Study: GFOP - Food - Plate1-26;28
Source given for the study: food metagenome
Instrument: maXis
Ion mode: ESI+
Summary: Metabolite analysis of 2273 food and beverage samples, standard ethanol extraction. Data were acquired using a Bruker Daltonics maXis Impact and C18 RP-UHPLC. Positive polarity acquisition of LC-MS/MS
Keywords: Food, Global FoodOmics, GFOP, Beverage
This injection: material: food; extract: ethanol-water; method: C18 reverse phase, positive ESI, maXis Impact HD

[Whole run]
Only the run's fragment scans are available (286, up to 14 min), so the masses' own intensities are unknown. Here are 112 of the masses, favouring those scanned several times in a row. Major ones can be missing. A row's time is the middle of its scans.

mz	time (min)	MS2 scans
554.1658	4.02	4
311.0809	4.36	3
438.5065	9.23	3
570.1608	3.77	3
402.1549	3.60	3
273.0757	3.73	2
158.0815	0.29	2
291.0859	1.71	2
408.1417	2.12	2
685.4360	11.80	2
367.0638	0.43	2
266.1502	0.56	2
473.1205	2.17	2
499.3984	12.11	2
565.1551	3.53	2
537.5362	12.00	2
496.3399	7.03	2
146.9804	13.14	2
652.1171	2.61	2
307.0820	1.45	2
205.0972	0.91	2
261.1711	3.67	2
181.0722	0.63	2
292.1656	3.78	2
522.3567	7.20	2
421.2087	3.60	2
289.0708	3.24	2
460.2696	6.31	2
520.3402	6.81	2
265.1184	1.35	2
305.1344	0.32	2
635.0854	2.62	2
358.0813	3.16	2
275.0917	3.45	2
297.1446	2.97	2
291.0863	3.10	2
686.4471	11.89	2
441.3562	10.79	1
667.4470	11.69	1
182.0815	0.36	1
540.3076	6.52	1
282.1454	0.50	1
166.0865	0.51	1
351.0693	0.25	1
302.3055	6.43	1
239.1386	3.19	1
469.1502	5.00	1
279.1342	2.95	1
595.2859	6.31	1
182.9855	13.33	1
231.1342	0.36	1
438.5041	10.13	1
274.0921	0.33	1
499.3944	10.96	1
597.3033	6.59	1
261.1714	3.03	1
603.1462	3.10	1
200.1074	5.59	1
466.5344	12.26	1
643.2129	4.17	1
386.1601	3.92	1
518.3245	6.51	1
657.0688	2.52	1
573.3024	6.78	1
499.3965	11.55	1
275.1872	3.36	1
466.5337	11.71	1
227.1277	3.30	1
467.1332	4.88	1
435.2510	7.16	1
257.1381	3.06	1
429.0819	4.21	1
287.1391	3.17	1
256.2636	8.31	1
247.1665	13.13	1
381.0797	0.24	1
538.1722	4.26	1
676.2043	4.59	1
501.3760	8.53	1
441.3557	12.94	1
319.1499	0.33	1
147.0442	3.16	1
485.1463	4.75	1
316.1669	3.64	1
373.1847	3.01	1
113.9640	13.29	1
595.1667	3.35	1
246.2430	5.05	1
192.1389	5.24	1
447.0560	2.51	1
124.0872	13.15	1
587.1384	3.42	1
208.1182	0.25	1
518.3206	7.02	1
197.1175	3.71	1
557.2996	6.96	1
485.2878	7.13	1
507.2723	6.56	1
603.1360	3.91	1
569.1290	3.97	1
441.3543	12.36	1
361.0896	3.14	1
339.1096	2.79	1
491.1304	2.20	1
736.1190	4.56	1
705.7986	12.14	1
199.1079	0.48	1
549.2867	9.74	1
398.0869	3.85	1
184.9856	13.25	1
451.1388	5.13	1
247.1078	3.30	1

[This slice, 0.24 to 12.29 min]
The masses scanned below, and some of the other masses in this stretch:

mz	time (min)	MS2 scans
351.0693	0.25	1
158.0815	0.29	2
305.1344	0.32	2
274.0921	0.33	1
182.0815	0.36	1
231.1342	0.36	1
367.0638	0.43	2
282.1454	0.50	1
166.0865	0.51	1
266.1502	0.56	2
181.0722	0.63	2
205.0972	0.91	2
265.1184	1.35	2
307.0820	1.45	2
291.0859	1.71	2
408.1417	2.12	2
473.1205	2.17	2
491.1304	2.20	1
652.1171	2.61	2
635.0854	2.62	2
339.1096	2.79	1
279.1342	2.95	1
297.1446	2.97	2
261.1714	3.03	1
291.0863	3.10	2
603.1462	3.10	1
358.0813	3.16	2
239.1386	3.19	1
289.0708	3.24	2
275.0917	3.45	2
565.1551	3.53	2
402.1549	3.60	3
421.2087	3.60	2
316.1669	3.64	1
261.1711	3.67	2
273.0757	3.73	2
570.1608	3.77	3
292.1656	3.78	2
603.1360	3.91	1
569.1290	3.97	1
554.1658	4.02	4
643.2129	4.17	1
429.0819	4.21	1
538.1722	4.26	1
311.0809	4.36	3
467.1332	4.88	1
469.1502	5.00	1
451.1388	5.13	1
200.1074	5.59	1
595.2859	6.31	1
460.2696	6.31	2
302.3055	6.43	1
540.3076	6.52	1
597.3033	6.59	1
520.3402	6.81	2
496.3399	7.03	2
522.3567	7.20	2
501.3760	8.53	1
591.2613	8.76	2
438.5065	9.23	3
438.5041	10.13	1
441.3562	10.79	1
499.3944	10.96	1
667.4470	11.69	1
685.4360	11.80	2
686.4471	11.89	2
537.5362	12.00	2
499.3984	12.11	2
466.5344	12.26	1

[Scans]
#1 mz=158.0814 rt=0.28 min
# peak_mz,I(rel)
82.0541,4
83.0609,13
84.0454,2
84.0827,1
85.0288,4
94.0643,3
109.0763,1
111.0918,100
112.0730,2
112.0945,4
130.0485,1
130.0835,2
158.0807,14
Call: Best ion formula, uncertain: C7H12NO3+. The call may need more than this one scan. Some main peaks are unassigned, so the spectrum may be mixed.

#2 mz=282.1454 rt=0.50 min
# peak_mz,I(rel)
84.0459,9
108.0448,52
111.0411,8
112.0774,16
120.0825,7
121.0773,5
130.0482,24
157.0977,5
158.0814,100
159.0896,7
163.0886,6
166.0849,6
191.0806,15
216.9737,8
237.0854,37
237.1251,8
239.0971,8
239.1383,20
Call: Best ion formula, uncertain: C13H20N3O4+.
Fragment ions:
  108.0448 C6H6NO+
  157.0977 C7H13N2O2+
  158.0814 C7H12NO3+

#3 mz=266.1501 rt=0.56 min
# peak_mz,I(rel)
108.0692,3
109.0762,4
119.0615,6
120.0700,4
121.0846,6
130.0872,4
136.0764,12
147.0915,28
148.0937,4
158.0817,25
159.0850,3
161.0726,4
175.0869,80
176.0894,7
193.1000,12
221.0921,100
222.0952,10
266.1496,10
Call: Candidate ion formulas, none certain: C13H20N3O3+ 0.95. Top candidate: [M+H]+ of C13H19N3O3. If C13H20N3O3+: fragment formulas: 221.0921 C11H13N2O3+, 175.0869 C10H11N2O+, 158.0817 C7H12NO3+, 147.0915 C9H11N2+, 136.0764 C8H10NO+, 130.0872 C6H12NO2+, 119.0615 C7H7N2+. Losses from the precursor: C2H7N to 221.0921, C3H9NO2 to 175.0869.

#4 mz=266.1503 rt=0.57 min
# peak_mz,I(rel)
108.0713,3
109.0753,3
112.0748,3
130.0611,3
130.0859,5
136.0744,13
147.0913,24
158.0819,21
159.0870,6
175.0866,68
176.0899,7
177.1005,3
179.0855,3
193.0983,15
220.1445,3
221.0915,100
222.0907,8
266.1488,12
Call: Best formula C13H19N3O3 as [M+H]+; not identified further.
Fragment ions:
  130.0859 C6H12NO2+
  147.0913 C9H11N2+
  158.0819 C7H12NO3+
  175.0866 C10H11N2O+
  193.0983 C10H13N2O2+
  221.0915 C11H13N2O3+
  266.1488 C13H20N3O3+ precursor

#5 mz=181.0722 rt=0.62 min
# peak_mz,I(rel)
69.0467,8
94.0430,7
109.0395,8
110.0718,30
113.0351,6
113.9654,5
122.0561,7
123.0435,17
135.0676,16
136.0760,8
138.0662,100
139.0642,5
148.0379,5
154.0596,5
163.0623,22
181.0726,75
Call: Formula C7H8N4O2, ion [M+H]+. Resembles Theobromine (Cn1cnc2c1c(=O)[nH]c(=O)n2C) but not peak for peak; possibly an isomer.
Fragment ions:
  109.0395 C5H5N2O+
  110.0718 C5H8N3+
  113.0351 C4H5N2O2+
  135.0676 C6H7N4+
  138.0662 C6H8N3O+
  163.0623 C7H7N4O+
  181.0726 C7H9N4O2+ precursor

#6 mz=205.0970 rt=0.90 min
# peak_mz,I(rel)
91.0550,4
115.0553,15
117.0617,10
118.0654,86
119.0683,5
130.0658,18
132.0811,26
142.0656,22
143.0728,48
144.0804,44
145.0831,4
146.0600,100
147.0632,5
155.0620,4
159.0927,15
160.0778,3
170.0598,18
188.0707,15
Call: Tryptophan, C11H12N2O2, [M+H]+, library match (level 2). SMILES C(=O)(O)C(N)Cc1c[nH]c2ccccc12.
Fragment ions:
  91.0550 C7H7+
  115.0553 C9H7+
  118.0654 C8H8N+ from *c1c[nH]c2ccccc12
  130.0658 C9H8N+ indolylmethyl (quinolinium)
  132.0811 C9H10N+ from *Cc1c[nH]c2ccccc12
  142.0656 C10H8N+
  143.0728 C10H9N+•
  144.0804 C10H10N+
  146.0600 C9H8NO+
  159.0927 C10H11N2+ tryptophan immonium
  170.0598 C11H8NO+
  188.0707 C11H10NO2+

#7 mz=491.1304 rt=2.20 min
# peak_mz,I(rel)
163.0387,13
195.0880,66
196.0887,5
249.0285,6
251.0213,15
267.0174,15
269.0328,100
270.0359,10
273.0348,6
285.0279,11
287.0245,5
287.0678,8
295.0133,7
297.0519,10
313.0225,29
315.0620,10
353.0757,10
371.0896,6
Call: Candidate ion formulas, none certain: C23H27N2O6S2+ 0.10.

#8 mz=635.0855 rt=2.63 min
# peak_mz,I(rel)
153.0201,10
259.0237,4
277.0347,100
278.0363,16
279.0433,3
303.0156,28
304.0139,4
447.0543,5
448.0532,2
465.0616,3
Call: Ion C27H23O18+, likely [M+H]+ of C27H22O18; structure open. Likely class: Tannins.
Fragment ions:
  259.0237 C13H7O6+
  277.0347 C13H9O7+

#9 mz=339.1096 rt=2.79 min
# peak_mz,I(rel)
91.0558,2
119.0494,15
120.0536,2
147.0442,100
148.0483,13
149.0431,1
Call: [M+H]+ of C16H18O8; best candidate, uncertain: O=C(C=Cc1ccc(O)cc1)OC1CC(O)(C(=O)O)CC(O)C1O.
Chance of each structure for C16H18O8 [M+H]+:
  O=C(C=Cc1ccc(O)cc1)OC1CC(O)(C(=O)O)CC(O)C1O 0.51
  4-P-Coumaroylquinic acid, O=C(C=Cc1ccc(O)cc1)OC1C(O)CC(O)(C(=O)O)CC1O 0.12
  something else 0.37
Fragment ions:
  119.0494 C8H7O+
  147.0442 C9H7O2+

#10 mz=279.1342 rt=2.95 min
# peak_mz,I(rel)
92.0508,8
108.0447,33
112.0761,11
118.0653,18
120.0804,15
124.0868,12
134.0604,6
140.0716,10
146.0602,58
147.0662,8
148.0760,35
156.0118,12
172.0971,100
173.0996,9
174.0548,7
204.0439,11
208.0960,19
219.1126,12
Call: Best ion formula, uncertain: C14H19N2O4+. Another ion of the same compound would help confirm this.
Fragment ions:
  108.0447 C6H6NO+
  112.0761 C6H10NO+
  118.0653 C8H8N+
  120.0804 C8H10N+
  134.0604 C8H8NO+
  140.0716 C7H10NO2+
  146.0602 C9H8NO+
  148.0760 C9H10NO+
  172.0971 C8H14NO3+
  174.0548 C10H8NO2+
  219.1126 C12H15N2O2+

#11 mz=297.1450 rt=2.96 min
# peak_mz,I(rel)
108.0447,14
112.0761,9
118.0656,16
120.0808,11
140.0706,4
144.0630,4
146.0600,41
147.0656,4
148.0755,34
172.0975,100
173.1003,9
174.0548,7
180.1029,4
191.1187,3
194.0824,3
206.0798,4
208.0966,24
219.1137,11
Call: Ion C14H21N2O5+, likely [M+H]+ of C14H20N2O5; structure open.
Fragment ions:
  108.0447 C6H6NO+
  112.0761 C6H10NO+
  118.0656 C8H8N+
  120.0808 C8H10N+
  140.0706 C7H10NO2+
  146.0600 C9H8NO+
  148.0755 C9H10NO+
  172.0975 C8H14NO3+
  180.1029 C10H14NO2+
  208.0966 C11H14NO3+
  219.1137 C12H15N2O2+

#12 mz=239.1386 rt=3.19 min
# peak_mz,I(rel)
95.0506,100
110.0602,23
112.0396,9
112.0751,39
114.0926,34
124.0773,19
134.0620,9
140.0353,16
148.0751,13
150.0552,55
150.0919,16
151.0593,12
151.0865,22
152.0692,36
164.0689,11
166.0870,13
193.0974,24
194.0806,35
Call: The ion is C12H19N2O3+.
Fragment ions:
  110.0602 C6H8NO+
  112.0396 C5H6NO2+
  112.0751 C6H10NO+
  140.0353 C6H6NO3+
  148.0751 C9H10NO+
  150.0552 C8H8NO2+
  150.0919 C9H12NO+
  151.0865 C8H11N2O+
  166.0870 C9H12NO2+
  193.0974 C10H13N2O2+
  194.0806 C10H12NO3+

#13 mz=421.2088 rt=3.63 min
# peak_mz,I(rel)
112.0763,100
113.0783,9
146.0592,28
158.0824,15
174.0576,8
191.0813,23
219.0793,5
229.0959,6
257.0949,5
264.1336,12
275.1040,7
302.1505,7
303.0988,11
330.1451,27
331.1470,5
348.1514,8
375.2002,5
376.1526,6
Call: Candidate ion formulas, none certain: C20H29N4O6+ 0.38. Losses from the precursor: C3H9NO2 to 330.1451. By mass alone: 112.0763 C6H10NO+.

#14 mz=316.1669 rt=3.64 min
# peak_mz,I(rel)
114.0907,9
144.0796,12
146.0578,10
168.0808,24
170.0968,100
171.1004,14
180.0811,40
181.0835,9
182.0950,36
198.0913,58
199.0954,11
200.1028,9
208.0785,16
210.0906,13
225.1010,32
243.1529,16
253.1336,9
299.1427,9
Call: Candidate ion formulas, none certain: C17H22N3O3+ 0.34. By mass alone: 170.0968 C12H12N+.

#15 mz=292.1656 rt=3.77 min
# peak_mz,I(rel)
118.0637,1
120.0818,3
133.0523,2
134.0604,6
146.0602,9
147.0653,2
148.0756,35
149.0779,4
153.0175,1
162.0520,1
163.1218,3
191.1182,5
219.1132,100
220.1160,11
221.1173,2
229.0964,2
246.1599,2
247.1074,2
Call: Formula only (level 4): C15H21N3O3, [M+H]+.
Fragment ions:
  134.0604 C8H8NO+
  146.0602 C9H8NO+
  148.0756 C9H10NO+
  191.1182 C11H15N2O+
  219.1132 C12H15N2O2+

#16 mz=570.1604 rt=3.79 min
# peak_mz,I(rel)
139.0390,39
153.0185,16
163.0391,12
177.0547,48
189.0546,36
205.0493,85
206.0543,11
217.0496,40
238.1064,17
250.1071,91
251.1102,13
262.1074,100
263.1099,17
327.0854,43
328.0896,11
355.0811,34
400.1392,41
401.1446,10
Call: Level 2: Purines V-VIII gallate | C28H27NO12 | [M+H]+ | C1CC(=O)N(CC)C1c1c(O)cc(O)c2c1OC(c1cc(O)c(O)c(O)c1)C(OC(=O)c1cc(O)c(O)c(O)c1)C2.
Fragment ions:
  139.0390 C7H7O3+
  153.0185 C7H5O4+ from *C(=O)c1cc(O)c(O)c(O)c1
  163.0391 C9H7O3+
  177.0547 C10H9O3+
  189.0546 C11H9O3+
  205.0493 C11H9O4+
  217.0496 C12H9O4+
  250.1071 C13H16NO4+
  262.1074 C14H16NO4+
  355.0811 C19H15O7+
  400.1392 C21H22NO7+

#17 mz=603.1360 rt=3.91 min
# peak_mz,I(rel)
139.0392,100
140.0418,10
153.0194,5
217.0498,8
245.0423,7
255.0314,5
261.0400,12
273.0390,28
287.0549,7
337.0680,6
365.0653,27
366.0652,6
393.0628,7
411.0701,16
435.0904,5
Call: Ion C28H27O15+, likely [M+H]+ of C28H26O15; structure open. Likely class: Flavonoids.
Fragment ions:
  139.0392 C7H7O3+
  153.0194 C7H5O4+
  217.0498 C12H9O4+
  261.0400 C13H9O6+
  273.0390 C14H9O6+
  287.0549 C15H11O6+
  365.0653 C20H13O7+
  393.0628 C21H13O8+
  411.0701 C21H15O9+

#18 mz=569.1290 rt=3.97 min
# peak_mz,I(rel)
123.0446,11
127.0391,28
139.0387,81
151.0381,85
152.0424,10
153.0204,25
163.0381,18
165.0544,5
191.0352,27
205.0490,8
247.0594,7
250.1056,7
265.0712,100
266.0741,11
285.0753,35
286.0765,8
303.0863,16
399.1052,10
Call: Ion C28H25O13+, likely [M+H]+ of C28H24O13; structure open.
Fragment ions:
  123.0446 C7H7O2+
  127.0391 C6H7O3+
  139.0387 C7H7O3+
  165.0544 C9H9O3+
  191.0352 C10H7O4+
  205.0490 C11H9O4+
  247.0594 C13H11O5+
  265.0712 C13H13O6+
  285.0753 C16H13O5+
  303.0863 C16H15O6+

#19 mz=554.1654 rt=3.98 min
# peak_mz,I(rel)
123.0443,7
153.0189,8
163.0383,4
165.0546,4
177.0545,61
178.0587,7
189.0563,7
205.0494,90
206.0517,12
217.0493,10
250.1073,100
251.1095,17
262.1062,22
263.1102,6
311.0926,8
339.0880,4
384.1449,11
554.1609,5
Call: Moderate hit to Purines I-IV gallate, c1(C(=O)OC2Cc3c(O)cc(O)c(C4CCC(=O)N4CC)c3OC2c2ccc(O)c(O)c2)cc(O)c(O)c(O)c1; C28H27NO11 as [M+H]+. The formula is firmer than the structure.
Fragment ions:
  123.0443 C7H7O2+
  153.0189 C7H5O4+
  177.0545 C10H9O3+
  205.0494 C11H9O4+
  250.1073 C13H16NO4+
  384.1449 C21H22NO6+
  554.1609 C28H28NO11+ precursor

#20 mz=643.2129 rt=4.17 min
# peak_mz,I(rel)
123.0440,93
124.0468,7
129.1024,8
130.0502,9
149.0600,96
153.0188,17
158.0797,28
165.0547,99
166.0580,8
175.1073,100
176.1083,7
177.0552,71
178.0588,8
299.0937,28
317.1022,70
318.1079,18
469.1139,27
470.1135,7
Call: By mass alone: 130.0502 C5H8NO3+, 129.1024 C6H13N2O+.

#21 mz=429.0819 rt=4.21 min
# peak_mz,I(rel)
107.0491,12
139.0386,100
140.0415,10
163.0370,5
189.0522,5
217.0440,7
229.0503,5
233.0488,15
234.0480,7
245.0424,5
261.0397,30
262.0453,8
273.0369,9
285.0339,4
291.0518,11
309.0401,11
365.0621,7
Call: Ion C21H17O10+, likely [M+H]+ of C21H16O10; structure open.
Chance of each structure for C21H16O10 [M+H]+:
  Theaflavic acid, O=C(O)c1cc(O)c(=O)c2c(O)c(O)cc(C3Oc4cc(O)cc(O)c4CC3O)c2c1 0.38
  O=C(O)c1cc(O)c(=O)c2c(O)c(O)c(O)c(C3COc4cc(O)cc(O)c4C3)c2c1 0.07
  O=COc1cc(=O)c(O)c2c(O)c(O)cc(C3Oc4cc(O)cc(O)c4CC3O)c2c1 0.04
  O=C1C=C(C2Oc3cc(O)cc(O)c3CC2O)C2c3cc(O)c(O)c(O)c3C(=O)C12O 0.03
  something else 0.48
Fragment ions:
  107.0491 C7H7O+
  139.0386 C7H7O3+
  229.0503 C13H9O4+
  261.0397 C13H9O6+
  309.0401 C17H9O6+

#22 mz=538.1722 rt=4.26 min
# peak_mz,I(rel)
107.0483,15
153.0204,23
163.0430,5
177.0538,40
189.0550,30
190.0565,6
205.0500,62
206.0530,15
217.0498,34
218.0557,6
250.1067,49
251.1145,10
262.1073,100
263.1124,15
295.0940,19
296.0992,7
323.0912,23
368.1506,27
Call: Ion C28H28NO10+, likely [M+H]+ of C28H27NO10; structure open.
Chance of each structure for C28H27NO10 [M+H]+:
  CCN1C(=O)CCC1c1c(O)cc(O)c2c1OC(c1ccc(O)cc1)C(OC(=O)c1cc(O)c(O)c(O)c1)C2 (in silico) 0.14
  something else 0.86
Fragment ions:
  189.0550 C11H9O3+
  205.0500 C11H9O4+
  217.0498 C12H9O4+
  250.1067 C13H16NO4+
  262.1073 C14H16NO4+
  323.0912 C19H15O5+
  368.1506 C21H22NO5+

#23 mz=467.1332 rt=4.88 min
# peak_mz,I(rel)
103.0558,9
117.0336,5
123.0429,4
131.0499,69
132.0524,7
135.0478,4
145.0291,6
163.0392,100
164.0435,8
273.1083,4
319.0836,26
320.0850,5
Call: [M+H-H2O]+ of C25H24O10; a weak lead is O=C(C=Cc1ccccc1)OC1CC(O)(C(=O)O)CC(OC(=O)C=Cc2ccc(O)c(O)c2)C1O or something close to it.
Chance of each structure:
  O=C(C=Cc1ccccc1)OC1CC(O)(C(=O)O)CC(OC(=O)C=Cc2ccc(O)c(O)c2)C1O as [M+H-H2O]+ 0.36
  O=C(C=Cc1ccccc1)OC1CC(O)(C(=O)O)CC(O)C1OC(=O)C=Cc1ccc(O)c(O)c1 as [M+H-H2O]+ (in silico) 0.06
  O=C(C=Cc1ccc(O)c(O)c1)OC1C=C(C(=O)O)CC(OC(=O)C=Cc2ccccc2)C1O as [M+H]+ (in silico) 0.04
  O=C(C=Cc1ccccc1)OC1CC(C(=O)O)=CC(O)C1OC(=O)C=Cc1ccc(O)c(O)c1 as [M+H]+ (in silico) 0.03
  something else 0.51
Fragment ions:
  117.0336 C8H5O+
  131.0499 C9H7O+
  145.0291 C9H5O2+
  163.0392 C9H7O3+

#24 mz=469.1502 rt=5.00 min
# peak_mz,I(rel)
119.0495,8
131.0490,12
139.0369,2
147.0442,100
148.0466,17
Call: Best ion formula, uncertain: C25H25O9+.
Fragment ions:
  119.0495 C8H7O+
  131.0490 C9H7O+
  147.0442 C9H7O2+

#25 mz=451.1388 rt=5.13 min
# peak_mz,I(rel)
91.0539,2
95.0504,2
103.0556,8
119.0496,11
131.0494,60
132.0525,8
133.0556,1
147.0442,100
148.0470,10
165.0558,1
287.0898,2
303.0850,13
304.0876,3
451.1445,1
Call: Ion C25H23O8+, likely [M+H]+ of C25H22O8; structure open.
Fragment ions:
  119.0496 C8H7O+
  131.0494 C9H7O+
  147.0442 C9H7O2+
  451.1445 C25H23O8+ precursor

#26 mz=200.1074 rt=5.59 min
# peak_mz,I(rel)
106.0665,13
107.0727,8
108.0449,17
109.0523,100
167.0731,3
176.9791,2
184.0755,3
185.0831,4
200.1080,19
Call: Ion C13H14NO+, likely [M+H]+ of C13H13NO; structure open. Likely class: Benzene and substituted derivatives.
Fragment ions:
  108.0449 C6H6NO+
  109.0523 C6H7NO+•
  200.1080 C13H14NO+ precursor

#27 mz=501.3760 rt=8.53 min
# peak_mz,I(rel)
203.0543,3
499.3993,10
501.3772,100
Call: Best ion formula, uncertain: C26H54NaO7+. Another ion of the same compound would help confirm this.

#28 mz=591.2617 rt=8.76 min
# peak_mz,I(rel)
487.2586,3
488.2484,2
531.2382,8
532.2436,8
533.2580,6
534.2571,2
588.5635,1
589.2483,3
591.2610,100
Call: Candidate ion formulas, none certain: C30H38F3N4O3S+ 0.12.

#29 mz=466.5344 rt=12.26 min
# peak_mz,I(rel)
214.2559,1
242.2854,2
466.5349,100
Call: The ion is C32H68N+. Likely class: Organonitrogen compounds.
Fragment ions:
  242.2854 C16H36N+
  466.5349 C32H68N+ precursor

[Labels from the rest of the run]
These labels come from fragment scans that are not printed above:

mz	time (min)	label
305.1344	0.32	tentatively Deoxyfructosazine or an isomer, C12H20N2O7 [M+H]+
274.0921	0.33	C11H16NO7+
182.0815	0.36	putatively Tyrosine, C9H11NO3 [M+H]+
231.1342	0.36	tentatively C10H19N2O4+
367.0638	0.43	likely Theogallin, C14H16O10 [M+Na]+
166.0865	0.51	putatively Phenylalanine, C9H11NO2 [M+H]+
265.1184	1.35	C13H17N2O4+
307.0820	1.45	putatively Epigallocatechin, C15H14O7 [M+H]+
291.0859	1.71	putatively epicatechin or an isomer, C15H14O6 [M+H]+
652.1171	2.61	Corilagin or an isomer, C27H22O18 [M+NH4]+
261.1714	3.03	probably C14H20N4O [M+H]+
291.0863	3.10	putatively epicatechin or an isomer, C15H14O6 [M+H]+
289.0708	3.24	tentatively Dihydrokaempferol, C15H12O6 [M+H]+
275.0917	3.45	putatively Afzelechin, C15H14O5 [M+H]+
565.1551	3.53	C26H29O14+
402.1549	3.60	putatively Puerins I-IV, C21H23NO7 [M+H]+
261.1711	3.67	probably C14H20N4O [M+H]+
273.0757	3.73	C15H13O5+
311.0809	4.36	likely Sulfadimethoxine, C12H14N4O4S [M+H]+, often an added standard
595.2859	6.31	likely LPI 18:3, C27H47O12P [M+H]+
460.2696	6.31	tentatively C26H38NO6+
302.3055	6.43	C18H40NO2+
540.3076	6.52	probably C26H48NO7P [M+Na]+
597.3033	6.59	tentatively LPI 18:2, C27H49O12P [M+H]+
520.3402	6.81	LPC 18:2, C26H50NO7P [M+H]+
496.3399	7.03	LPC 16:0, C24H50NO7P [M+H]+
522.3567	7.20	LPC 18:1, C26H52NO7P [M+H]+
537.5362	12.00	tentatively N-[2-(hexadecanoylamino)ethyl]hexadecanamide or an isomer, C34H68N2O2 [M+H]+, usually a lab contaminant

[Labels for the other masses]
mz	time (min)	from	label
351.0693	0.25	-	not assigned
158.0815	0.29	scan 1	tentatively C7H12NO3+ (the spectrum may be mixed)
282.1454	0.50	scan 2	tentatively C13H20N3O4+
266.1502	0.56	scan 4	probably C13H19N3O3 [M+H]+
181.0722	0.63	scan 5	tentatively Theobromine or an isomer, C7H8N4O2 [M+H]+
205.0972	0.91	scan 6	putatively Tryptophan, C11H12N2O2 [M+H]+
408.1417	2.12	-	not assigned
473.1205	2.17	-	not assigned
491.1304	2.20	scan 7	not assigned
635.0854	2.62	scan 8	probably C27H22O18 [M+H]+
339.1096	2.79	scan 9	tentatively O=C(C=Cc1ccc(O)cc1)OC1CC(O)(C(=O)O)CC(O)C1O, C16H18O8 [M+H]+
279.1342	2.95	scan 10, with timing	probably [M+H-H2O]+ of the molecule that gives 297.1446 (C14H20N2O5)
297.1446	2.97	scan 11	probably C14H20N2O5 [M+H]+
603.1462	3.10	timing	probably [2M+Na]+ of the molecule that gives 291.0863 (putatively epicatechin or an isomer)
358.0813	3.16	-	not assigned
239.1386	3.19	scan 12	C12H19N2O3+
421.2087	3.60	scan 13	not assigned
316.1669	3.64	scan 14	not assigned
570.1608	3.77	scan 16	putatively Purines V-VIII gallate, C28H27NO12 [M+H]+
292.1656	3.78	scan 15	probably C15H21N3O3 [M+H]+
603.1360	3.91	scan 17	probably C28H26O15 [M+H]+
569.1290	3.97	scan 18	probably C28H24O13 [M+H]+
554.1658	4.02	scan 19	tentatively Purines I-IV gallate or an isomer, C28H27NO11 [M+H]+
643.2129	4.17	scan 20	not assigned
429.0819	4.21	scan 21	probably C21H16O10 [M+H]+
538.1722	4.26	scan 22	probably C28H27NO10 [M+H]+
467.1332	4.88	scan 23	tentatively O=C(C=Cc1ccccc1)OC1CC(O)(C(=O)O)CC(OC(=O)C=Cc2ccc(O)c(O)c2)C1O or an isomer, C25H24O10 [M+H-H2O]+
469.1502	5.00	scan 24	tentatively C25H25O9+
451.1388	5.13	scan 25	probably C25H22O8 [M+H]+
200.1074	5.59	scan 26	probably C13H13NO [M+H]+
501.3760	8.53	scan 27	tentatively C26H54NaO7+
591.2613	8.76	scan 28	not assigned
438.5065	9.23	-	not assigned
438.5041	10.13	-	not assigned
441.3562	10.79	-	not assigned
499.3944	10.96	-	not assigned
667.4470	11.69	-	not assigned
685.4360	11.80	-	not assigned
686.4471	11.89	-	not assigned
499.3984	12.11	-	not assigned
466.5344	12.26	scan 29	C32H68N+

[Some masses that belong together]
- At 2.97 min, 2 masses probably come from one molecule, C14H20N2O5: 297.1446 [M+H]+ and 279.1342 [M+H-H2O]+.
- At 3.10 min, 2 masses probably come from one molecule, putatively epicatechin or an isomer (C15H14O6): 291.0863 [M+H]+ and 603.1462 [2M+Na]+.